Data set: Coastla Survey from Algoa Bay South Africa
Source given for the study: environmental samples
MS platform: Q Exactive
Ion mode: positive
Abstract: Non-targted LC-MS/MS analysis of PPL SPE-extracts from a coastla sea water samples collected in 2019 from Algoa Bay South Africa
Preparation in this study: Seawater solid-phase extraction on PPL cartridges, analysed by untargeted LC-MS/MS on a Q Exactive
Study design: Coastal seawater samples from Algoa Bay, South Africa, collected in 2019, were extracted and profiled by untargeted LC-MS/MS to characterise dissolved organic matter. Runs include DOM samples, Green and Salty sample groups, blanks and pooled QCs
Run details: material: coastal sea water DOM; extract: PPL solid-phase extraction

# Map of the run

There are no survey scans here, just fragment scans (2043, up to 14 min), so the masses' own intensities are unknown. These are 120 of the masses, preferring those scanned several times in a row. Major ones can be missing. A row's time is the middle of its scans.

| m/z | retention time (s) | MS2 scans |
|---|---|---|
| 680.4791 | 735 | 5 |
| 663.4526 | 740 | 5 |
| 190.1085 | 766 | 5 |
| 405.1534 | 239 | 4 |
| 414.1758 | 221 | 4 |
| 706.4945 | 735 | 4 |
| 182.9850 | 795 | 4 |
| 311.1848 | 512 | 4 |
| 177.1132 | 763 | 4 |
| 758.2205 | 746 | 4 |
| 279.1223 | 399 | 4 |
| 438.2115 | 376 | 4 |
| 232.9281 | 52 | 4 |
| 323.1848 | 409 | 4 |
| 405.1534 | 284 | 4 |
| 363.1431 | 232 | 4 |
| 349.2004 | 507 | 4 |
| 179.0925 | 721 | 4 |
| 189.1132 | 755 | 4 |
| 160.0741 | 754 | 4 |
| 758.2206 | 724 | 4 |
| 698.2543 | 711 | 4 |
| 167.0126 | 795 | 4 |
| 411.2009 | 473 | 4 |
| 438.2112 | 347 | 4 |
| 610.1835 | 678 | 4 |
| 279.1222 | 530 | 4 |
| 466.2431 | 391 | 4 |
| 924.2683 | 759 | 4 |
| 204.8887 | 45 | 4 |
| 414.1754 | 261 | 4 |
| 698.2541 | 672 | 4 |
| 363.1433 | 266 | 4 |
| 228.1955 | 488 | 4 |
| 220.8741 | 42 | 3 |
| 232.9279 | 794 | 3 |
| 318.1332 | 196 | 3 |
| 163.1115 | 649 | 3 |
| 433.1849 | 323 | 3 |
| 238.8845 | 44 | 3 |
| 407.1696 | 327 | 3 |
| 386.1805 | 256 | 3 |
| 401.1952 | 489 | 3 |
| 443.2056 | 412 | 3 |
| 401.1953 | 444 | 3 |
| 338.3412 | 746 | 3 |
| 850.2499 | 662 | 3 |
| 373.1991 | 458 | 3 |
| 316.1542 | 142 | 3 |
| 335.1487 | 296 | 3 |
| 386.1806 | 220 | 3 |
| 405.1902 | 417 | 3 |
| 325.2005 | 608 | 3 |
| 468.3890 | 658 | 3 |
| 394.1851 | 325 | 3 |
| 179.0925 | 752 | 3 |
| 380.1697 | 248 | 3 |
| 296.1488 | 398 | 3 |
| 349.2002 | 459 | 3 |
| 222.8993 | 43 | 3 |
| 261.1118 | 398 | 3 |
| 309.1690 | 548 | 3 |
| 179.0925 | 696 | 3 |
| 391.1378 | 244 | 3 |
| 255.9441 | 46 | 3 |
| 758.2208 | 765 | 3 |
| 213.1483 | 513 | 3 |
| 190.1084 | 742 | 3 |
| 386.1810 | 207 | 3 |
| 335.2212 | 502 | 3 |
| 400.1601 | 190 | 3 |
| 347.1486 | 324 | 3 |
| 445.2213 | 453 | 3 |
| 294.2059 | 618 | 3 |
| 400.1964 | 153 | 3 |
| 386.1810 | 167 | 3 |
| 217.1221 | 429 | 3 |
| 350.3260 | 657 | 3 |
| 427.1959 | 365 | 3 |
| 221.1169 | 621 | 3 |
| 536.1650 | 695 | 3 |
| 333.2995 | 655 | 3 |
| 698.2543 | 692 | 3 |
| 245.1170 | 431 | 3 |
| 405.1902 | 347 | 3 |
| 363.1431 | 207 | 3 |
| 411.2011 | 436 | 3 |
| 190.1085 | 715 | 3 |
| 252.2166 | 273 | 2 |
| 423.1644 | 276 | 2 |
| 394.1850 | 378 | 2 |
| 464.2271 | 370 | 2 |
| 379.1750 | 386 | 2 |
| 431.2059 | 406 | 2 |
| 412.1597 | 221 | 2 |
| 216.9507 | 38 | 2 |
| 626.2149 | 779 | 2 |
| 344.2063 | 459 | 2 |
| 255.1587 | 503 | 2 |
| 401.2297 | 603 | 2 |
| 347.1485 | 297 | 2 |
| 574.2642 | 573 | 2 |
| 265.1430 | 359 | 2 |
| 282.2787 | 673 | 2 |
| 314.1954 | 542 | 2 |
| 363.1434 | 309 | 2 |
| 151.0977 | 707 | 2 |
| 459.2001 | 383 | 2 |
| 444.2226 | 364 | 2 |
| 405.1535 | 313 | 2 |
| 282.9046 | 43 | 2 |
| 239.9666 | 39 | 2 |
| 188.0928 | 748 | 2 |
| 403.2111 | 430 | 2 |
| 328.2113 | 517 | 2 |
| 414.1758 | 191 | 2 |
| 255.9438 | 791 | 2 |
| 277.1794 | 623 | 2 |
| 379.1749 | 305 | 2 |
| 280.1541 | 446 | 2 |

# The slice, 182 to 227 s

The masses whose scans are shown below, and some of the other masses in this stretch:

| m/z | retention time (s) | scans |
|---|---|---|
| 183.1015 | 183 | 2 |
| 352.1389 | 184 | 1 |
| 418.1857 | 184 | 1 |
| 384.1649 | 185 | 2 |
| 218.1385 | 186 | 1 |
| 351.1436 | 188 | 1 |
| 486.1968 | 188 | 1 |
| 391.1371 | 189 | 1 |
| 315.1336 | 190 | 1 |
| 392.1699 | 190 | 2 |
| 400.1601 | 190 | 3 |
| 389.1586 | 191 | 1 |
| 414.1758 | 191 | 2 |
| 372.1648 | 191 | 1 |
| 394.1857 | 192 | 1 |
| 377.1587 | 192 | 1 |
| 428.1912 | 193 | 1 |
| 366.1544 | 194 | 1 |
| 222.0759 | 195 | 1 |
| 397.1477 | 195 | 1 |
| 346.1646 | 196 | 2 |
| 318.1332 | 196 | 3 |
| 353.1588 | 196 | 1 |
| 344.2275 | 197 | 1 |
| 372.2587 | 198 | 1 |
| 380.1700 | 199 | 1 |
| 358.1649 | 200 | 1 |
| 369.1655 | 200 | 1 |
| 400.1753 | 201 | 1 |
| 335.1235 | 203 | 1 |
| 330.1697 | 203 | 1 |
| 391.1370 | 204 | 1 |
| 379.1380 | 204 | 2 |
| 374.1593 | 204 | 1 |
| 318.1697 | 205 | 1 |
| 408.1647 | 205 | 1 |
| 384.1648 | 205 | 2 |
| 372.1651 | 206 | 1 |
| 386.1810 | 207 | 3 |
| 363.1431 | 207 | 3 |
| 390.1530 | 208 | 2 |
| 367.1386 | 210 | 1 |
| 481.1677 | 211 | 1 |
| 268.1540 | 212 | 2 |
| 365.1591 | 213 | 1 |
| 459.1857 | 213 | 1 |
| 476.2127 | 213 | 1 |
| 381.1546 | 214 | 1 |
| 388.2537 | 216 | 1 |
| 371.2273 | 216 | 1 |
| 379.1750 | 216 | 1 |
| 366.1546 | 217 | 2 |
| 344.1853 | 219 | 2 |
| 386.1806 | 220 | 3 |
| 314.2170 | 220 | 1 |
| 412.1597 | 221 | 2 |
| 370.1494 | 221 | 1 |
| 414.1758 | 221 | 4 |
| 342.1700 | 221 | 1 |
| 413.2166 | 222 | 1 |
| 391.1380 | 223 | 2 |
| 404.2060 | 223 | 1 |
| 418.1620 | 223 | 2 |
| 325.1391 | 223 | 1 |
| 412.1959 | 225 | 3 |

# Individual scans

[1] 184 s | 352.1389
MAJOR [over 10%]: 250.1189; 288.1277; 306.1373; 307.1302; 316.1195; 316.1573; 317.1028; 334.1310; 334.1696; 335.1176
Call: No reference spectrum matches. Formula: undetermined. Neutral losses: H2O + NH3 to 317.1028, 2 H2O to 316.1195.

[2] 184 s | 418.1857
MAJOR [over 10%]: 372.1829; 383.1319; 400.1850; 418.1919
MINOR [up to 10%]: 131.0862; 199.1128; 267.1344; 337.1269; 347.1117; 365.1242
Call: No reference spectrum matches. Formula: undetermined. Fragments with one fitting formula: 131.0862 C10H11+.

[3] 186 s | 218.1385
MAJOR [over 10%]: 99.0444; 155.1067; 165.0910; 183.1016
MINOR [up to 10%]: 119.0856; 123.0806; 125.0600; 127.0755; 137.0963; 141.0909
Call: Likely formula C10H16O4 ([M+NH4]+, ion C10H20NO4+).
Peak formulas, by exact mass:
  99.0444 = C5H7O2+ (loss of C5H13NO2)
  119.0856 = C9H11+
  123.0806 = C8H11O+
  125.0600 = C7H9O2+
  127.0755 = C7H11O2+ (loss of C3H9NO2)
  137.0963 = C9H13O+
  141.0909 = C8H13O2+ (loss of C2H7NO2)
  155.1067 = C9H15O2+ (loss of CH5NO2)
  165.0910 = C10H13O2+ (loss of 2 H2O + NH3)
  183.1016 = C10H15O3+ (loss of H2O + NH3)
Candidates for C10H16O4 [M+NH4]+, with the chance of each:
  6,9-dioxo-decanoic acid, CC(=O)CCC(=O)CCCCC(=O)O, p=0.44
  something else, p=0.56

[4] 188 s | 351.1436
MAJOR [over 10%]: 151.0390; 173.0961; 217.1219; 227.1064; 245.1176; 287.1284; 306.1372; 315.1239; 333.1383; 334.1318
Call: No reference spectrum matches. Formula: undetermined. Neutral losses: 2 H2O to 315.1239, CH2O2 + H2O to 287.1284. Fragments with one fitting formula: 173.0961 C12H13O+, 151.0390 C8H7O3+.

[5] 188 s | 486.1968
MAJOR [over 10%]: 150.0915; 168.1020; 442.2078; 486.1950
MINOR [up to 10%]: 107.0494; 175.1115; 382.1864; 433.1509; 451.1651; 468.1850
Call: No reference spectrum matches. Ranked ion formulas (unconfirmed): C22H32NO11+ 0.86. If C22H32NO11+: peaks explained: 442.2078 C21H32NO9+, 433.1509 C22H25O9+, 382.1864 C19H28NO7+, 175.1115 C12H15O+, 168.1020 C9H14NO2+, 150.0915 C9H12NO+, 107.0494 C7H7O+. Neutral losses: CO2 to 442.2078.

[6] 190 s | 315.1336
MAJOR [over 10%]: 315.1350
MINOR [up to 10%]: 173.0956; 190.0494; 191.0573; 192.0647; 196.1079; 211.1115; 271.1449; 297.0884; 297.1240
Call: Best ion formula, uncertain: C17H19N2O4+.
Peak formulas, by exact mass:
  173.0956 = C12H13O+ (loss of C5H6N2O3)
  190.0494 = C10H8NO3+ (loss of C7H11NO)
  191.0573 = C10H9NO3+•
  211.1115 = C15H15O+ (loss of C2H4N2O3)
  271.1449 = C16H19N2O2+ (loss of CO2)
  297.1240 = C17H17N2O3+ (loss of H2O)
  315.1350 = precursor

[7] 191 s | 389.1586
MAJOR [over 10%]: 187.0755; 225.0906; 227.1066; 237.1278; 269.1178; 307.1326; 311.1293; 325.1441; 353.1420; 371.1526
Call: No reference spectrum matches. Formula: undetermined. Neutral losses: CH2O2 + H2O to 325.1441, C6H10O5 to 227.1066.

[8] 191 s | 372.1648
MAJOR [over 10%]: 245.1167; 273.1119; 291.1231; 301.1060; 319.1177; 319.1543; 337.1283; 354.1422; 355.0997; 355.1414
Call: Likely formula C17H22O8 ([M+NH4]+, ion C17H26NO8+).
Peak formulas, by exact mass:
  273.1119 = C16H17O4+
  291.1231 = C16H19O5+
  319.1177 = C17H19O6+ (loss of 2 H2O + NH3)
  337.1283 = C17H21O7+ (loss of H2O + NH3)

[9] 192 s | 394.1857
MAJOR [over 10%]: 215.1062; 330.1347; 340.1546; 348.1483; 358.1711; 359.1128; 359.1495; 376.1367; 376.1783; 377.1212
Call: Best ion formula, uncertain: C20H28NO7+.

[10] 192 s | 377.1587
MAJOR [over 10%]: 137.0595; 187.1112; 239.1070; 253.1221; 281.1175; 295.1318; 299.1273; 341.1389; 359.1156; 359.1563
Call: Composition C20H25O7+; not identified further.

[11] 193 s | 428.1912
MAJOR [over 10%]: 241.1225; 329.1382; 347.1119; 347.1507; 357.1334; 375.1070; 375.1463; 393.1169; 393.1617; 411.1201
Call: Composition C20H30NO9+; not identified further.

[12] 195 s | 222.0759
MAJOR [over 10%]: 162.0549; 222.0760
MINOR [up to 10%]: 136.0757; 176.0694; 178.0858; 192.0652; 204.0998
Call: Likely formula C11H11NO4 ([M+H]+, ion C11H12NO4+).
Peak formulas, by exact mass:
  136.0757 = C8H10NO+ (loss of C3H2O3)
  162.0549 = C9H8NO2+ (loss of C2H4O2)
  178.0858 = C10H12NO2+ (loss of CO2)
  192.0652 = C10H10NO3+ (loss of CH2O)
  222.0760 = precursor

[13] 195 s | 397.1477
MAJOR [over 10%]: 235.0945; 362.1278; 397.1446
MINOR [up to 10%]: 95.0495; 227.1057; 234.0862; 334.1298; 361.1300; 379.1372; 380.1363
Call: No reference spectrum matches. Formula: undetermined. Fragments with one fitting formula: 95.0495 C6H7O+.

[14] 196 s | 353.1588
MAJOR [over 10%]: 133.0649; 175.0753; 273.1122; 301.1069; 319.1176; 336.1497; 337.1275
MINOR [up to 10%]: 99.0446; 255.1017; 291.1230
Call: Best ion formula, uncertain: C18H25O7+.
Peak formulas, by exact mass:
  99.0446 = C5H7O2+
  133.0649 = C9H9O+
  175.0753 = C11H11O2+ (loss of C7H14O5)
  255.1017 = C16H15O3+
  273.1122 = C16H17O4+
  291.1230 = C16H19O5+ (loss of C2H6O2)
  301.1069 = C17H17O5+
  319.1176 = C17H19O6+

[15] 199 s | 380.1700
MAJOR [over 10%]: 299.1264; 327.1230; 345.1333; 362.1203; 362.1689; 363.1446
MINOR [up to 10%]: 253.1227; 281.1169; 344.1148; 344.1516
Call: Likely formula C19H22O7 ([M+NH4]+, ion C19H26NO7+).
Peak formulas, by exact mass:
  253.1227 = C17H17O2+
  281.1169 = C18H17O3+
  327.1230 = C19H19O5+ (loss of 2 H2O + NH3)
  345.1333 = C19H21O6+ (loss of H2O + NH3)
  363.1446 = C19H23O7+ (loss of NH3)
Candidates for C19H22O7 [M+NH4]+, with the chance of each:
  Nagilactone C, CC(C)c1oc(=O)cc2c1C(O)C1OC(=O)C3(C)C(O)C4OC4C2(C)C13, p=0.10
  something else, p=0.90

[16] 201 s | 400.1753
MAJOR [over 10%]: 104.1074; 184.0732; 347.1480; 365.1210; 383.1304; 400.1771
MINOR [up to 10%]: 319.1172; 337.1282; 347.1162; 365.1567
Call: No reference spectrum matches. Formula: undetermined. Fragments with one fitting formula: 104.1074 C5H14NO+.

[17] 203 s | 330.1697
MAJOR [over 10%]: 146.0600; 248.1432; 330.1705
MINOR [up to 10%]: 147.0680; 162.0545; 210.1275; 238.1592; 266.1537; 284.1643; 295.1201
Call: Composition C19H24NO4+; not identified further.
Peak formulas, by exact mass:
  146.0600 = C9H8NO+ (loss of C10H16O3)
  162.0545 = C9H8NO2+ (loss of C10H16O2)
  210.1275 = C15H16N+ (loss of C4H8O4)
  238.1592 = C17H20N+ (loss of C2H4O4)
  248.1432 = C18H18N+
  266.1537 = C18H20NO+ (loss of CH2O2 + H2O)
  284.1643 = C18H22NO2+ (loss of CH2O2)
  330.1705 = precursor

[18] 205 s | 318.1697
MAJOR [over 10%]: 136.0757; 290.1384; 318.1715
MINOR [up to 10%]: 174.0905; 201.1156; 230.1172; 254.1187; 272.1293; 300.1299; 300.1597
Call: Composition C18H24NO4+; not identified further.
Peak formulas, by exact mass:
  136.0757 = C8H10NO+ (loss of C10H14O3)
  230.1172 = C14H16NO2+ (loss of C4H8O2)
  254.1187 = C16H16NO2+
  272.1293 = C16H18NO3+ (loss of C2H6O)
  290.1384 = C16H20NO4+ (loss of C2H4)
  300.1597 = C18H22NO3+ (loss of H2O)
  318.1715 = precursor

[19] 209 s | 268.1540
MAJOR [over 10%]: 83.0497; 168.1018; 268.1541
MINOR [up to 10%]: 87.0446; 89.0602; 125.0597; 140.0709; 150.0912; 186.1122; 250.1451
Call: Composition C14H22NO4+; not identified further.
Peak formulas, by exact mass:
  83.0497 = C5H7O+ (loss of C9H15NO3)
  87.0446 = C4H7O2+ (loss of C10H15NO2)
  125.0597 = C7H9O2+ (loss of C7H13NO2)
  150.0912 = C9H12NO+ (loss of C5H10O3)
  168.1018 = C9H14NO2+ (loss of C5H8O2)
  186.1122 = C9H16NO3+ (loss of C5H6O)
  268.1541 = precursor

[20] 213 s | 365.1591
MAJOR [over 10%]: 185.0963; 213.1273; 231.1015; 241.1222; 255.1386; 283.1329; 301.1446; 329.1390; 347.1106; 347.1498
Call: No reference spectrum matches. Formula: undetermined. Neutral losses: H2O to 347.1498, 2 H2O to 329.1390, CH2O2 + H2O to 301.1446, C6H12O6 to 185.0963.

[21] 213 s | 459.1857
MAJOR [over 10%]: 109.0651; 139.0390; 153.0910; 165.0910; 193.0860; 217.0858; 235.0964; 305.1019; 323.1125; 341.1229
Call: Best ion formula, uncertain: C21H31O11+.
Peak formulas, by exact mass:
  109.0651 = C7H9O+
  139.0390 = C7H7O3+
  153.0910 = C9H13O2+
  165.0910 = C10H13O2+
  193.0860 = C11H13O3+
  217.0858 = C13H13O3+
  235.0964 = C13H15O4+
  323.1125 = C16H19O7+ (loss of C5H12O4)
  341.1229 = C16H21O8+ (loss of C5H10O3)

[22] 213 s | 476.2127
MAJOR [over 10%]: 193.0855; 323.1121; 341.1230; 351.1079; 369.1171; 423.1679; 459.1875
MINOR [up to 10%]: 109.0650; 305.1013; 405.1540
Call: Best ion formula, uncertain: C21H34NO11+.
Peak formulas, by exact mass:
  109.0650 = C7H9O+
  193.0855 = C11H13O3+
  341.1230 = C16H21O8+ (loss of C5H13NO3)
  459.1875 = C21H31O11+ (loss of NH3)

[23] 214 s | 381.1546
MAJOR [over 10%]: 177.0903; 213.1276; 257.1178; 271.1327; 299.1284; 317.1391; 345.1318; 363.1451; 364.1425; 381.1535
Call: Best ion formula, uncertain: C19H25O8+.
Peak formulas, by exact mass:
  213.1276 = C15H17O+ (loss of C4H8O7)
  257.1178 = C16H17O3+ (loss of C3H8O5)
  271.1327 = C17H19O3+ (loss of C2H6O5)
  299.1284 = C18H19O4+
  317.1391 = C18H21O5+ (loss of CH2O2 + H2O)
  363.1451 = C19H23O7+ (loss of H2O)
  381.1535 = precursor

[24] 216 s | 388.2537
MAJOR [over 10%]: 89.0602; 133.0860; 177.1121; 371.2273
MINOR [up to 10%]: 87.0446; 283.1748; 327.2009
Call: Best structure, with high confidence: Octaethylene glycol, OCCOCCOCCOCCOCCOCCOCCOCCO (C16H34O9, [M+NH4]+). Class: Organooxygen compounds.
Peak formulas, by exact mass:
  87.0446 = C4H7O2+
  89.0602 = C4H9O2+ from *CCOCCO
  177.1121 = C8H17O4+ from *CCOCCOCCOCCO
  371.2273 = C16H35O9+ (loss of NH3)
Candidates for C16H34O9 [M+NH4]+, with the chance of each:
  Octaethylene glycol, OCCOCCOCCOCCOCCOCCOCCOCCO, p=0.91
  something else, p=0.09

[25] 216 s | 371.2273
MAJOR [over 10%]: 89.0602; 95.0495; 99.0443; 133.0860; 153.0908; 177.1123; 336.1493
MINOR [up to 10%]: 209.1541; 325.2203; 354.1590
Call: Elutes with scan 24, and the two masses fit one molecule, C16H34O9, as [M+NH4]+ there and [M+H]+ here. That would make the ion C16H35O9+.
Peak formulas, by exact mass:
  89.0602 = C4H9O2+
  95.0495 = C6H7O+
  99.0443 = C5H7O2+
  153.0908 = C9H13O2+
  177.1123 = C8H17O4+ (loss of C8H18O5)
  209.1541 = C13H21O2+

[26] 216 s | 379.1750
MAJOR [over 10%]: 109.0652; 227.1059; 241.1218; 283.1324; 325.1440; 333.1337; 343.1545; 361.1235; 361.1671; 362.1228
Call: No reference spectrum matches. Formula: undetermined. Neutral losses: 2 H2O to 343.1545, C2H6O to 333.1337, 3 H2O to 325.1440. Fragments with one fitting formula: 109.0652 C7H9O+.

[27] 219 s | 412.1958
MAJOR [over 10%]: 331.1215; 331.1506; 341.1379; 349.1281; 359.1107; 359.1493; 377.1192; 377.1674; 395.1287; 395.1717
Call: Composition C20H30NO8+; not identified further. This scan alone may not settle the call.

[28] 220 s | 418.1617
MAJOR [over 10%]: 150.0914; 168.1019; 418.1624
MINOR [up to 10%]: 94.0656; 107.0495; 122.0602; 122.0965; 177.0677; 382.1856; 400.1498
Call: Likely formula C19H28ClNO7 ([M+H]+, ion C19H29ClNO7+).
Peak formulas, by exact mass:
  94.0656 = C6H8N+
  107.0495 = C7H7O+
  122.0602 = C7H8NO+
  122.0965 = C8H12N+
  150.0914 = C9H12NO+
  168.1019 = C9H14NO2+
  177.0677 = C8H14ClO2+
  418.1624 = precursor

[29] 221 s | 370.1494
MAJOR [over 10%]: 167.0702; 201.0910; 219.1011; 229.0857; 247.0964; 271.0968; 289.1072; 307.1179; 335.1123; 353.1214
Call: Likely formula C17H20O8 ([M+NH4]+, ion C17H24NO8+).
Peak formulas, by exact mass:
  167.0702 = C9H11O3+
  201.0910 = C13H13O2+ (loss of C4H11NO6)
  229.0857 = C14H13O3+
  247.0964 = C14H15O4+ (loss of C3H9NO4)
  271.0968 = C16H15O4+
  289.1072 = C16H17O5+
  307.1179 = C16H19O6+ (loss of CH5NO2)
  335.1123 = C17H19O7+ (loss of H2O + NH3)

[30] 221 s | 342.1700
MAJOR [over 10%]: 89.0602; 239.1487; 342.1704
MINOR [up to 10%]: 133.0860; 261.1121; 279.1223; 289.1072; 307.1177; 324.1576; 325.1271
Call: Composition C20H24NO4+; not identified further.

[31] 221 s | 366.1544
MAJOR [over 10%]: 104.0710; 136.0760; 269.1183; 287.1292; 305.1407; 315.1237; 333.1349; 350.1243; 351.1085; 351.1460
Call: Best ion formula, uncertain: C18H24NO7+.
Peak formulas, by exact mass:
  269.1183 = C17H17O3+
  287.1292 = C17H19O4+ (loss of CH5NO3)
  350.1243 = C17H20NO7+ (loss of CH4)

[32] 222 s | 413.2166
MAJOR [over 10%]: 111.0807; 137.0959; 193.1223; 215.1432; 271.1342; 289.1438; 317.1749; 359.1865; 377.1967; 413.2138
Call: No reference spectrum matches. Formula: undetermined. Neutral losses: 2 H2O to 377.1967, 3 H2O to 359.1865. Fragments with one fitting formula: 137.0959 C9H13O+, 111.0807 C7H11O+.

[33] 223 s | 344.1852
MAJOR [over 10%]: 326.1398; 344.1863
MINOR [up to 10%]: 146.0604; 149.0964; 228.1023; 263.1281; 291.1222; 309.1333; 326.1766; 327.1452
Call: Best ion formula, uncertain: C20H26NO4+.

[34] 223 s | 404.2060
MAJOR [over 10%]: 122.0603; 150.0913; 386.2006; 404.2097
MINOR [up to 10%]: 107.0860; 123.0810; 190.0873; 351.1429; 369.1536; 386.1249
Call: Likely formula C22H29NO6 ([M+H]+, ion C22H30NO6+).
Peak formulas, by exact mass:
  107.0860 = C8H11+
  122.0603 = C7H8NO+
  123.0810 = C8H11O+
  150.0913 = C9H12NO+
  190.0873 = C11H12NO2+
  404.2097 = precursor
Candidates for C22H29NO6 [M+H]+, with the chance of each:
  Hydroxystemofoline, CCC(O)CC12C3CC4C5C(C)C(=C6OC(=O)C(C)=C6OC)OC5(O3)C1CCN42, p=0.11
  something else, p=0.89

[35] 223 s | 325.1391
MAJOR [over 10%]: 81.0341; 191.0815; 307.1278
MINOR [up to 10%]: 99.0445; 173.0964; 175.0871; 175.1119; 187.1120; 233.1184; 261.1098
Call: [M+H]+ of C15H20N2O6; probably Quinoxalinedione + 2Methyl +, Cc1cc2[nH]c(=O)c(=O)n(CC(O)C(O)C(O)CO)c2cc1C or a near isomer.
Peak formulas, by exact mass:
  81.0341 = C5H5O+
  99.0445 = C5H7O2+
  173.0964 = C12H13O+ (loss of C3H8N2O5)
  191.0815 = C10H11N2O2+ (loss of C5H10O4)
Candidates for C15H20N2O6 [M+H]+, with the chance of each:
  Quinoxalinedione + 2Methyl +, Cc1cc2[nH]c(=O)c(=O)n(CC(O)C(O)C(O)CO)c2cc1C, p=0.26
  something else, p=0.74

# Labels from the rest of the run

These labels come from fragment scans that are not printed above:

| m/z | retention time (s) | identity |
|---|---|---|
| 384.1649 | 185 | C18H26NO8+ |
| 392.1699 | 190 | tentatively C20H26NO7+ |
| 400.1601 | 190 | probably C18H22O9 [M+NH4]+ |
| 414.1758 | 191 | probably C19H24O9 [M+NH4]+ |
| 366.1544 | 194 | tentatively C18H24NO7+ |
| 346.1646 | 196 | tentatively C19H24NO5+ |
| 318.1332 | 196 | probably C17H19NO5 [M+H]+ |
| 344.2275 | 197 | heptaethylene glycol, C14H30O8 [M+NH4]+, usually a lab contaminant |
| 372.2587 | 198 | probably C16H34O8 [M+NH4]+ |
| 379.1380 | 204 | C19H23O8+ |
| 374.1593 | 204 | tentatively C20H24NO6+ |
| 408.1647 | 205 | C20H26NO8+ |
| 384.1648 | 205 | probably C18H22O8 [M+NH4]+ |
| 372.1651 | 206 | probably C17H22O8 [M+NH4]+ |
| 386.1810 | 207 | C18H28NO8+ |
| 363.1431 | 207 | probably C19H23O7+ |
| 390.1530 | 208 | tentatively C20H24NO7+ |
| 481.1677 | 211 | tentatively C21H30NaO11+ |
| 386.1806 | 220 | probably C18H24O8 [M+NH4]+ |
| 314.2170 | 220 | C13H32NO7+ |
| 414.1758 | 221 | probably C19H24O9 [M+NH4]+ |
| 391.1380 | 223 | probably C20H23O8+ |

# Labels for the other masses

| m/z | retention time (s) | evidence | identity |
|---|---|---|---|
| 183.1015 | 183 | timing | probably [M+H-H2O]+ of the molecule that gives 218.1385 (C10H16O4) |
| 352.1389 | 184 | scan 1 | unknown |
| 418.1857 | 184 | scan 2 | unknown |
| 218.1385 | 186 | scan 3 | probably C10H16O4 [M+NH4]+ |
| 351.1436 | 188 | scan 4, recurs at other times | unknown (perhaps background, or a peak's tail) |
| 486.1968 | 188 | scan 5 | unknown |
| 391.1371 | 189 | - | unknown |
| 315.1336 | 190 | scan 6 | tentatively C17H19N2O4+ |
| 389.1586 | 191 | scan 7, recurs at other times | unknown (perhaps background, or a peak's tail) |
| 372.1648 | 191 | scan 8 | probably C17H22O8 [M+NH4]+ |
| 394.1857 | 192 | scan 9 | tentatively C20H28NO7+ |
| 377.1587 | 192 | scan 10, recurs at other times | probably C20H25O7+ (perhaps background, or a peak's tail) |
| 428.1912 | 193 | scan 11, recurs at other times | probably C20H30NO9+ (perhaps background, or a peak's tail) |
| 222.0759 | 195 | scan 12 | probably C11H11NO4 [M+H]+ |
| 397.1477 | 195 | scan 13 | unknown |
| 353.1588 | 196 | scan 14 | tentatively C18H25O7+ |
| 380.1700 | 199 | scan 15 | probably C19H22O7 [M+NH4]+ |
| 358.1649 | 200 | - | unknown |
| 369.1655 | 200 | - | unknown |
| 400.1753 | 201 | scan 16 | unknown |
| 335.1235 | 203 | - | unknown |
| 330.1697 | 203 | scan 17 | C19H24NO4+ |
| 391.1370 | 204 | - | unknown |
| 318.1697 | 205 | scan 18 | C18H24NO4+ |
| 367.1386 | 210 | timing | probably [M+H]+ of the molecule that gives 384.1648 (C18H22O8) |
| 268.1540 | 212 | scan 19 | C14H22NO4+ |
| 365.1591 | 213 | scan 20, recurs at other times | unknown (perhaps background, or a peak's tail) |
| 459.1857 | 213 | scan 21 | tentatively C21H31O11+ |
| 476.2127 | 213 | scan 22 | tentatively C21H34NO11+ |
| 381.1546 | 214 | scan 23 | tentatively C19H25O8+ |
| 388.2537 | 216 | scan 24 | Octaethylene glycol, C16H34O9 [M+NH4]+, usually a lab contaminant |
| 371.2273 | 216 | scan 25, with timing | probably [M+H]+ of the molecule that gives 388.2537 (Octaethylene glycol), usually a lab contaminant |
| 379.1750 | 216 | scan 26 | unknown |
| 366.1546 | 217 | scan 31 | tentatively C18H24NO7+ |
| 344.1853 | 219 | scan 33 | tentatively C20H26NO4+ |
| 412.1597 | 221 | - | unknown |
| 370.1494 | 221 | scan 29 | probably C17H20O8 [M+NH4]+ |
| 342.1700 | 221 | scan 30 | probably C20H24NO4+ |
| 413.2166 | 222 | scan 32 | unknown |
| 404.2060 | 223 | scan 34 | probably C22H29NO6 [M+H]+ |
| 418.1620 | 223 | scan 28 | probably C19H28ClNO7 [M+H]+ |
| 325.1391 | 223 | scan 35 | likely Quinoxalinedione + 2Methyl + or an isomer, C15H20N2O6 [M+H]+ |
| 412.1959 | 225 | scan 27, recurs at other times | probably C20H30NO8+ (perhaps background, or a peak's tail) |

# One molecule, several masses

- At 186 s, 2 masses probably come from one molecule, C10H16O4: 218.1385 [M+NH4]+ and 183.1015 [M+H-H2O]+.
- At 205 s, 2 masses probably come from one molecule, C18H22O8: 384.1648 [M+NH4]+ and 367.1386 [M+H]+.
- At 216 s, 2 masses probably come from one molecule, Octaethylene glycol (C16H34O9), usually a lab contaminant: 388.2537 [M+NH4]+ and 371.2273 [M+H]+.